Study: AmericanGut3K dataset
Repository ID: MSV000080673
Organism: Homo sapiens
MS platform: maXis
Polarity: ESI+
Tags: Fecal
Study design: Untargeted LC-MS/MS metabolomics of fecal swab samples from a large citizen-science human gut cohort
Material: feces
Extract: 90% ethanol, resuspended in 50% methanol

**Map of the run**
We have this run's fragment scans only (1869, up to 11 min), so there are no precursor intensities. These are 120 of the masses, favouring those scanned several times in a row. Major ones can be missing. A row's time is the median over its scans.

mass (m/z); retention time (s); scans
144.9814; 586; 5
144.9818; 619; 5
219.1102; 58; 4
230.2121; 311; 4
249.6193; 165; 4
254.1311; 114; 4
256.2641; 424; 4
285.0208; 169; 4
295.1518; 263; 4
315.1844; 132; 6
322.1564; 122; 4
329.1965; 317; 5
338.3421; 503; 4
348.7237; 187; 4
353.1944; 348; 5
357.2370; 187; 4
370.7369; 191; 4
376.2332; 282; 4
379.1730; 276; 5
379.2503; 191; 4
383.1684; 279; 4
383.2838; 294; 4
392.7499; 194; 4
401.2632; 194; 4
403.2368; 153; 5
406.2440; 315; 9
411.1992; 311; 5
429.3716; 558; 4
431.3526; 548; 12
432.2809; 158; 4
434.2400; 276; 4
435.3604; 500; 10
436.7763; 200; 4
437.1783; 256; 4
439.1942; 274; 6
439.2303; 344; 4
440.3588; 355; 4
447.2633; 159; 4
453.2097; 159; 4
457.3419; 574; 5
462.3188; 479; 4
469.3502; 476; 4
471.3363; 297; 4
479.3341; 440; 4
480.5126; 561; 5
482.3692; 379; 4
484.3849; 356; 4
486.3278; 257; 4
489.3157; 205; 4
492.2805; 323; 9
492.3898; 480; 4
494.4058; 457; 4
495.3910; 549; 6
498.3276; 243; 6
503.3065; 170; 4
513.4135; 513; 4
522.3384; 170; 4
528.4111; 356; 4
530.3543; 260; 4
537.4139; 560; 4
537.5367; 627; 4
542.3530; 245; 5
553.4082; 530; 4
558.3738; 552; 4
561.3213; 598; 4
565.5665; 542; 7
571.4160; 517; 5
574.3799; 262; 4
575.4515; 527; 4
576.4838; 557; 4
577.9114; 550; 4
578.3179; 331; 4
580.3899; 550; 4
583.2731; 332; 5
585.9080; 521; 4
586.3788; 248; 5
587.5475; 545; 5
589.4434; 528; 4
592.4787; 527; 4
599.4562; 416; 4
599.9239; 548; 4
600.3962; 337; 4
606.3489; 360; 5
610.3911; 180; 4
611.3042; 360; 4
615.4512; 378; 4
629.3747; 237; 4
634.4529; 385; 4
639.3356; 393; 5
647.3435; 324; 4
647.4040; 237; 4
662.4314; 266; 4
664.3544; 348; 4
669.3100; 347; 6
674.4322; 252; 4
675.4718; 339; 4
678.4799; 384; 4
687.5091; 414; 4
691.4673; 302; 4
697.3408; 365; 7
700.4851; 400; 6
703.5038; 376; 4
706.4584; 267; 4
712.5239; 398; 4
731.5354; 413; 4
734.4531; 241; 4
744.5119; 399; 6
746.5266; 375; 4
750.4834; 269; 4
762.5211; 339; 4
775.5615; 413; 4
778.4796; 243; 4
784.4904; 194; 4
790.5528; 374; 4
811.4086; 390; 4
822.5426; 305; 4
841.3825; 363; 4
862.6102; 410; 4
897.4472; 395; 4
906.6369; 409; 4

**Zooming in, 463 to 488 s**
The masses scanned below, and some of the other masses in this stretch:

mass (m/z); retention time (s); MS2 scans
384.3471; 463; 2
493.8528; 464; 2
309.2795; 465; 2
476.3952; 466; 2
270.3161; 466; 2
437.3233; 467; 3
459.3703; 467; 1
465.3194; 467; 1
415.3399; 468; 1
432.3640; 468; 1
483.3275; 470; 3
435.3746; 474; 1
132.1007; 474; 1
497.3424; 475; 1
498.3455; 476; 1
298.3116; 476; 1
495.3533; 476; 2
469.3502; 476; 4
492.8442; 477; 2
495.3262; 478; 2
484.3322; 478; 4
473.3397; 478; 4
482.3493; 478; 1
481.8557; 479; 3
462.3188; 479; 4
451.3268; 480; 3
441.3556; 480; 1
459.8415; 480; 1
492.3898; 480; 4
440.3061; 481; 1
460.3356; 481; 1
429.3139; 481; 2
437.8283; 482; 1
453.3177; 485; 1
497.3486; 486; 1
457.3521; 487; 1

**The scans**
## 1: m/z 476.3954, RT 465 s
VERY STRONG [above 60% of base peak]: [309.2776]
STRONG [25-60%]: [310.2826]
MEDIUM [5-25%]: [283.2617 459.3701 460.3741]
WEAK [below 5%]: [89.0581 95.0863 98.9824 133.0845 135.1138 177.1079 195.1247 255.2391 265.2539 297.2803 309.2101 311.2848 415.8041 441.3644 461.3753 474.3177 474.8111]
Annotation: Ion formula C26H54NO6+; adduct and structure open. Much of the strong signal is not assigned to this ion.

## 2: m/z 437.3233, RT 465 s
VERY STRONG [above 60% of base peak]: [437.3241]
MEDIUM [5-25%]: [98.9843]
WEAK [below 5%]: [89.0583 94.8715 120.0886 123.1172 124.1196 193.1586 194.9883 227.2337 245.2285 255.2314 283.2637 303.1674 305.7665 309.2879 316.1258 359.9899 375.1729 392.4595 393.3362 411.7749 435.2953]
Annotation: [M+Na]+ of C24H46O5; a weak lead is 2-[2-(2-hydroxyethoxy)ethoxy]ethyl (Z)-octadec-9-enoate, CCCCCCCCC=CCCCCCCCC(=O)OCCOCCOCCO or something close to it. Another ion of the same compound would help confirm this.
Peak formulas, by exact mass: 437.3241 C24H46NaO5+ (precursor); 283.2637 C18H35O2+ (loss of C6H11NaO3); 255.2314 C16H31O2+ (loss of C8H15NaO3); 193.1586 C13H21O+; 123.1172 C9H15+

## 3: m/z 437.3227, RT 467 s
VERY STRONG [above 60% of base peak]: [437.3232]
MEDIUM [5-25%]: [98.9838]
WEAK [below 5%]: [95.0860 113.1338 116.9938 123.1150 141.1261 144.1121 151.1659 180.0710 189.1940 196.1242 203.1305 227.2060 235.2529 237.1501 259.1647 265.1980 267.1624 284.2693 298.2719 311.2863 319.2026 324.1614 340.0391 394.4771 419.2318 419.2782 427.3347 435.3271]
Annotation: Tentative composition C24H46NaO5+. Another ion of the same compound would help confirm this.
Peak formulas, by exact mass: 437.3232 C24H46NaO5+ (precursor); 95.0860 C7H11+

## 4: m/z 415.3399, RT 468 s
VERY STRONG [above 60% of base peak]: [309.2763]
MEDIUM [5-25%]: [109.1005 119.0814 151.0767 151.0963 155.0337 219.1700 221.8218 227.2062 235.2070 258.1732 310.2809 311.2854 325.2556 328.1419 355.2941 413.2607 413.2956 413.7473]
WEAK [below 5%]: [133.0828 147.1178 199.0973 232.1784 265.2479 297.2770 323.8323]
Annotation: Elutes with scan 2, and together they fit one molecule, C24H46O5, as [M+Na]+ there and [M+H]+ here. Likely 2-[2-(2-hydroxyethoxy)ethoxy]ethyl (Z)-octadec-9-enoate, CCCCCCCCC=CCCCCCCCC(=O)OCCOCCOCCO or a close isomer (C24H46O5, [M+H]+).
Peak formulas, by exact mass: 309.2763 C20H37O2+ (loss of C4H10O3); 297.2770 C19H37O2+ (loss of C5H10O3); 199.0973 C10H15O4+; 151.0963 C6H15O4+; 109.1005 C8H13+

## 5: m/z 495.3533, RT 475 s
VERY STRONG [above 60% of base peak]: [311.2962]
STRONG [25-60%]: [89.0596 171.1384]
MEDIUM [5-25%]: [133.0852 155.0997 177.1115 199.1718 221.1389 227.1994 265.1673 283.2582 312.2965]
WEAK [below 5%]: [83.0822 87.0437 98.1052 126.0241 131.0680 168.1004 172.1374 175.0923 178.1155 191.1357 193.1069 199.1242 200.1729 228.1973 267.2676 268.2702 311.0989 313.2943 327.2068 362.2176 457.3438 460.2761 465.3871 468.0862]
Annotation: Tentative composition C24H52N2O6P+. This scan alone may not settle the call.

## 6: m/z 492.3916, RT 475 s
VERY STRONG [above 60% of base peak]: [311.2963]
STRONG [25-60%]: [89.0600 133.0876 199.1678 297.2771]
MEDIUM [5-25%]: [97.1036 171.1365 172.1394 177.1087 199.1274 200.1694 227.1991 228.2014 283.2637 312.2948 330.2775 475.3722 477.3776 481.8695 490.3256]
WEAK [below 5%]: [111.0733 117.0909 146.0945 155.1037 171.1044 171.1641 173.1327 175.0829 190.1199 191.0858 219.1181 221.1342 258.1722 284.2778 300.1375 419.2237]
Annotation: Tentative composition C26H54NO7+. This scan alone may not settle the call.
Peak formulas, by exact mass: 297.2771 C19H37O2+ (loss of C7H17NO5); 283.2637 C18H35O2+; 227.1991 C14H27O2+; 199.1678 C12H23O2+; 171.1365 C10H19O2+

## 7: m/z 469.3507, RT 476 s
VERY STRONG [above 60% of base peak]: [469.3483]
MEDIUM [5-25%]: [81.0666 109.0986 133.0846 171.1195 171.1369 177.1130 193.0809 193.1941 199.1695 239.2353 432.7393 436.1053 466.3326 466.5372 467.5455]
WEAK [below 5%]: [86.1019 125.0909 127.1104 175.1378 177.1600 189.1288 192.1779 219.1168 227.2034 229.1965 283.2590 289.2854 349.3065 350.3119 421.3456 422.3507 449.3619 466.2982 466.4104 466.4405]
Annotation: Losses from the precursor: CH4S to 421.3456, C6H12O6 to 289.2854. Formula: undetermined. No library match.

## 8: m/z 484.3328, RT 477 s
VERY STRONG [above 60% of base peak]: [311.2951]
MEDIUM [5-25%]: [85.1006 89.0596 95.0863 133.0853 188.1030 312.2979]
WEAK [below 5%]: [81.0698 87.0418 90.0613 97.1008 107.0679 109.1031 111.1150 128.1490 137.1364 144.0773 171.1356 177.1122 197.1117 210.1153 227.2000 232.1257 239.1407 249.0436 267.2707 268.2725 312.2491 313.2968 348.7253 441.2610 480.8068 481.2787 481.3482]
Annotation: Fragments with one fitting formula: 95.0863 C7H11+, 89.0596 C4H9O2+, 85.1006 C6H13+. Formula: undetermined. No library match.

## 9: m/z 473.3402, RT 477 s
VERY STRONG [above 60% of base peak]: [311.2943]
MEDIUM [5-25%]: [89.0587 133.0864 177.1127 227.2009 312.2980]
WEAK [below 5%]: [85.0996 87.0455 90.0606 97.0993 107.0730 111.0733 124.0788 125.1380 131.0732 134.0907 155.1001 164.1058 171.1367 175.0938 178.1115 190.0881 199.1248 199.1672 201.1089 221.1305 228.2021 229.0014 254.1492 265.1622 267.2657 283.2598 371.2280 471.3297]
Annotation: Tentative composition C28H45N2O4+. This scan alone may not settle the call.
Peak formulas, by exact mass: 311.2943 C20H39O2+ (loss of C8H6N2O2); 227.2009 C14H27O2+; 171.1367 C10H19O2+

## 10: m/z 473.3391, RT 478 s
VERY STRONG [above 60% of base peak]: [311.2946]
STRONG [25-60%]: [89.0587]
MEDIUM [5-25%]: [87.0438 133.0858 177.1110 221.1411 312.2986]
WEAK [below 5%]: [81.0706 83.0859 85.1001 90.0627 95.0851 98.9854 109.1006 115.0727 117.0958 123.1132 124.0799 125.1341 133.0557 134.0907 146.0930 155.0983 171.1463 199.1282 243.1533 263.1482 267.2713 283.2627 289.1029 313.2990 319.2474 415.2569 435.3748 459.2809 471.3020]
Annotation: Tentative composition C28H45N2O4+. This scan alone may not settle the call.
Peak formulas, by exact mass: 311.2946 C20H39O2+ (loss of C8H6N2O2); 87.0438 C4H7O2+

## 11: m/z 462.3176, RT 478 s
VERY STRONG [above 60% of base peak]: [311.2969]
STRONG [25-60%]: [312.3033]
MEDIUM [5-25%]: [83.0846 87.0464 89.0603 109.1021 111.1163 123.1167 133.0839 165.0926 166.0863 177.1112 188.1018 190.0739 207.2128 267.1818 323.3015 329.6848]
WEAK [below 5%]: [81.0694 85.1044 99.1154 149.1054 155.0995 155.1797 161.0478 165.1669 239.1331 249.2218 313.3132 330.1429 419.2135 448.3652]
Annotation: Fragments with one fitting formula: 123.1167 C9H15+, 111.1163 C8H15+, 89.0603 C4H9O2+, 83.0846 C6H11+. Formula: undetermined. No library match.

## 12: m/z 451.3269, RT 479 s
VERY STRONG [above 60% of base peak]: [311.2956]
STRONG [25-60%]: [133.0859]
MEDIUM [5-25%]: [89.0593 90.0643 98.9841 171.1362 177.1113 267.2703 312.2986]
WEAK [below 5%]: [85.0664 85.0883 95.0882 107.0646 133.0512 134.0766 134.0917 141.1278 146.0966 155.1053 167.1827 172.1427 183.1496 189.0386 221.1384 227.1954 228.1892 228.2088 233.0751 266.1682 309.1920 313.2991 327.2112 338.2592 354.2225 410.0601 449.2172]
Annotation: Fragments with one fitting formula: 89.0593 C4H9O2+. Ranked ion formulas (unconfirmed): C23H47O8+ 0.43. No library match.

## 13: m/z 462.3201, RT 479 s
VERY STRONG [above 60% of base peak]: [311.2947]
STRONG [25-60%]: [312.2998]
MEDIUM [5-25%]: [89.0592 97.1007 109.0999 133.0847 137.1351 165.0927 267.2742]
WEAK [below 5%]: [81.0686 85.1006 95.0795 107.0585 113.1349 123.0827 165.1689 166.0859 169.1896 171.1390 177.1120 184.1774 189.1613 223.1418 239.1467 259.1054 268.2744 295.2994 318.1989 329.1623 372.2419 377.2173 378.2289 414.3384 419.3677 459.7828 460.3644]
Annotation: Tentative composition C27H44NO5+. This scan alone may not settle the call.
Chance of each structure for C27H40O5 [M+NH4]+: CC1COC2(OC3CC4C5CCC6CC(O)CCC6(C)C5CC(=O)C4(C)C3C2C)C(=O)C1: 0.12; CC1CCC2(OC1)OC1CC3C4CCC5CC(O)CCC5(C)C4C(=O)C(=O)C3(C)C1C2C: 0.10; Nummularogenin, CC1CCC2(OC1)OC1CC3C4CCC5CC(O)C(=O)CC5(C)C4CC(=O)C3(C)C1C2C: 0.06; CC1COC2(OC3CC4C5CC(=O)C6CC(O)CCC6(C)C5CCC4(C)C3C2C)C(=O)C1: 0.04; not listed: 0.68
Peak formulas, by exact mass: 378.2289 C21H32NO5+ (loss of C6H12); 311.2947 C20H39O2+ (loss of C7H5NO3); 97.1007 C7H13+

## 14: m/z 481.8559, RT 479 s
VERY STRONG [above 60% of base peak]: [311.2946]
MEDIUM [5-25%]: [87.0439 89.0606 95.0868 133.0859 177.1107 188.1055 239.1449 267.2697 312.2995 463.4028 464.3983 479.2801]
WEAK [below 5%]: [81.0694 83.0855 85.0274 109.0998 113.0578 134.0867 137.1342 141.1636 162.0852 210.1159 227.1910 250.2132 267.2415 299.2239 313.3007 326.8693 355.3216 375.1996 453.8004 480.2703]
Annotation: Fragments with one fitting formula: 87.0439 C4H7O2+. Formula: undetermined. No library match.

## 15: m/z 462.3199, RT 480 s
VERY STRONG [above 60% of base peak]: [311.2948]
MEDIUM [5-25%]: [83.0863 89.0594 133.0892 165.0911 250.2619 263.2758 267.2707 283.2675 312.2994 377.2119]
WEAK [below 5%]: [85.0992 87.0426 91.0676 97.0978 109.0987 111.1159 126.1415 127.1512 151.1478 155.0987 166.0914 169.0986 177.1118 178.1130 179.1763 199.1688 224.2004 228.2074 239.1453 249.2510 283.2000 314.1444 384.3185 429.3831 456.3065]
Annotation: Tentative composition C27H44NO5+. This scan alone may not settle the call.
Chance of each structure for C27H40O5 [M+NH4]+: CC1CCC2(OC1)OC1CC3C4CCC5CC(O)CCC5(C)C4C(=O)C(=O)C3(C)C1C2C: 0.10; CC1COC2(OC3CC4C5CCC6CC(O)CCC6(C)C5CC(=O)C4(C)C3C2C)C(=O)C1: 0.07; Nummularogenin, CC1CCC2(OC1)OC1CC3C4CCC5CC(O)C(=O)CC5(C)C4CC(=O)C3(C)C1C2C: 0.06; not listed: 0.77
Peak formulas, by exact mass: 311.2948 C20H39O2+ (loss of C7H5NO3); 165.0911 C10H13O2+; 83.0863 C6H11+

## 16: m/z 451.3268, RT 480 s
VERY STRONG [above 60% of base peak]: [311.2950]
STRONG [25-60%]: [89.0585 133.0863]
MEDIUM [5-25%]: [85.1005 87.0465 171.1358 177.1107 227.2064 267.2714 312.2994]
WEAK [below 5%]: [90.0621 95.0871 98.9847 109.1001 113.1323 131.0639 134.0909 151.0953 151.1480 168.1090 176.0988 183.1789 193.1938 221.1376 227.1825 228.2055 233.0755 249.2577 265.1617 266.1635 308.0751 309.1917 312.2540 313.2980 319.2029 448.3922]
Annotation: Fragments with one fitting formula: 85.1005 C6H13+. Formula: undetermined. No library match.

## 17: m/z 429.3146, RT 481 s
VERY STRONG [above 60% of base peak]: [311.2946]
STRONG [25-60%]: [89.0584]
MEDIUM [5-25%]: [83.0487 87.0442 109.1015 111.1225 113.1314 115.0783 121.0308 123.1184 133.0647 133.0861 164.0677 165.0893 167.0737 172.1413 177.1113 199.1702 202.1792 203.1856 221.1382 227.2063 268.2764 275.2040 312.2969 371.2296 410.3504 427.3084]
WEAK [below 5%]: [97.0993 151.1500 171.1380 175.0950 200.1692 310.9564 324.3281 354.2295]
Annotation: Fragments with one fitting formula: 113.1314 C8H17+, 109.1015 C8H13+, 87.0442 C4H7O2+. Formula: undetermined. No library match.

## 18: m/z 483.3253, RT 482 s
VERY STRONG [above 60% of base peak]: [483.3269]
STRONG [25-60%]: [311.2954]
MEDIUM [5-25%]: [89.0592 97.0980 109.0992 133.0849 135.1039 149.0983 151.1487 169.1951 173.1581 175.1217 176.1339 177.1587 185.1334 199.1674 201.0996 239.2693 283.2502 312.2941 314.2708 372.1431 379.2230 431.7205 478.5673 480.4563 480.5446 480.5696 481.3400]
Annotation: Fragments with one fitting formula: 169.1951 C12H25+, 151.1487 C11H19+, 89.0592 C4H9O2+. Formula: undetermined. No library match.

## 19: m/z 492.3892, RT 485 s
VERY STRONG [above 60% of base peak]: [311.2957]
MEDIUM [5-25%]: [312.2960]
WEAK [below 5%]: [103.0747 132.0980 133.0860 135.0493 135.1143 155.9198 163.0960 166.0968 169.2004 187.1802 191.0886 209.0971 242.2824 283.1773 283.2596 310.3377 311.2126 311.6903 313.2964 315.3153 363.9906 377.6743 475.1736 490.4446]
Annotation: Tentative composition C26H54NO7+. Another ion of the same compound would help confirm this.
Peak formulas, by exact mass: 311.2957 C20H39O2+ (loss of C6H15NO5)

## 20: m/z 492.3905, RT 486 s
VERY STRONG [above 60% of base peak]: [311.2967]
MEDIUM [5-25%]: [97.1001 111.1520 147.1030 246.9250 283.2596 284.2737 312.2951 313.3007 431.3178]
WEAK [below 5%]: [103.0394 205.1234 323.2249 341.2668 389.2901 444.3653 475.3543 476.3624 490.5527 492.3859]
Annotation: Tentative composition C26H54NO7+. Another ion of the same compound would help confirm this.

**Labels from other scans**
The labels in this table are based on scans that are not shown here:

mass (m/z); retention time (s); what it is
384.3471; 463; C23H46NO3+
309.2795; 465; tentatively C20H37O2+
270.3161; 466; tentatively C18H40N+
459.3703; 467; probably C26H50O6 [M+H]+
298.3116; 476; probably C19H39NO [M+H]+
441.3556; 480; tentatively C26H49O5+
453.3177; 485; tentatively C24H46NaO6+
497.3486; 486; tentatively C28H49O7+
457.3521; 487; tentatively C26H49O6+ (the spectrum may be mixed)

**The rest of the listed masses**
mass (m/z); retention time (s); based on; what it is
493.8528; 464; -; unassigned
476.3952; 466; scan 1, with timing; probably [M+NH4]+ of the molecule that gives 459.3703 (C26H50O6)
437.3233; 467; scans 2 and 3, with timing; probably [M+Na]+ of the molecule that gives 415.3399 (C24H46O5), usually a lab contaminant
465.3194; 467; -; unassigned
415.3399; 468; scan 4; likely 2-[2-(2-hydroxyethoxy)ethoxy]ethyl (Z)-octadec-9-enoate or an isomer, C24H46O5 [M+H]+, usually a lab contaminant
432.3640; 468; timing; probably [M+NH4]+ of the molecule that gives 415.3399 (C24H46O5), usually a lab contaminant
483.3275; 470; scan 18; unassigned
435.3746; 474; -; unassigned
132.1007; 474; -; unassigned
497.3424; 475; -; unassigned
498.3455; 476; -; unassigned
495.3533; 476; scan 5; tentatively C24H52N2O6P+
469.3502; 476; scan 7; unassigned
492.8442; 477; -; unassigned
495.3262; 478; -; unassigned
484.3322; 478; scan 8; unassigned
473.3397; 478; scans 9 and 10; tentatively C28H45N2O4+
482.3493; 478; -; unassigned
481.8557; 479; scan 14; unassigned
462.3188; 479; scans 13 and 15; tentatively C27H44NO5+
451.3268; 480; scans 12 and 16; unassigned
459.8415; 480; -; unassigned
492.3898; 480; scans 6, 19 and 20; tentatively C26H54NO7+
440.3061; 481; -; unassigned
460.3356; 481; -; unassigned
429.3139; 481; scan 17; unassigned
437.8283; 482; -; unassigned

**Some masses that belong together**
- At 467 s, 2 masses probably come from one molecule, C26H50O6: 459.3703 [M+H]+ and 476.3952 [M+NH4]+.
- At 468 s, 3 masses probably come from one molecule, likely 2-[2-(2-hydroxyethoxy)ethoxy]ethyl (Z)-octadec-9-enoate or an isomer (C24H46O5), usually a lab contaminant: 415.3399 [M+H]+, 437.3233 [M+Na]+ and 432.3640 [M+NH4]+.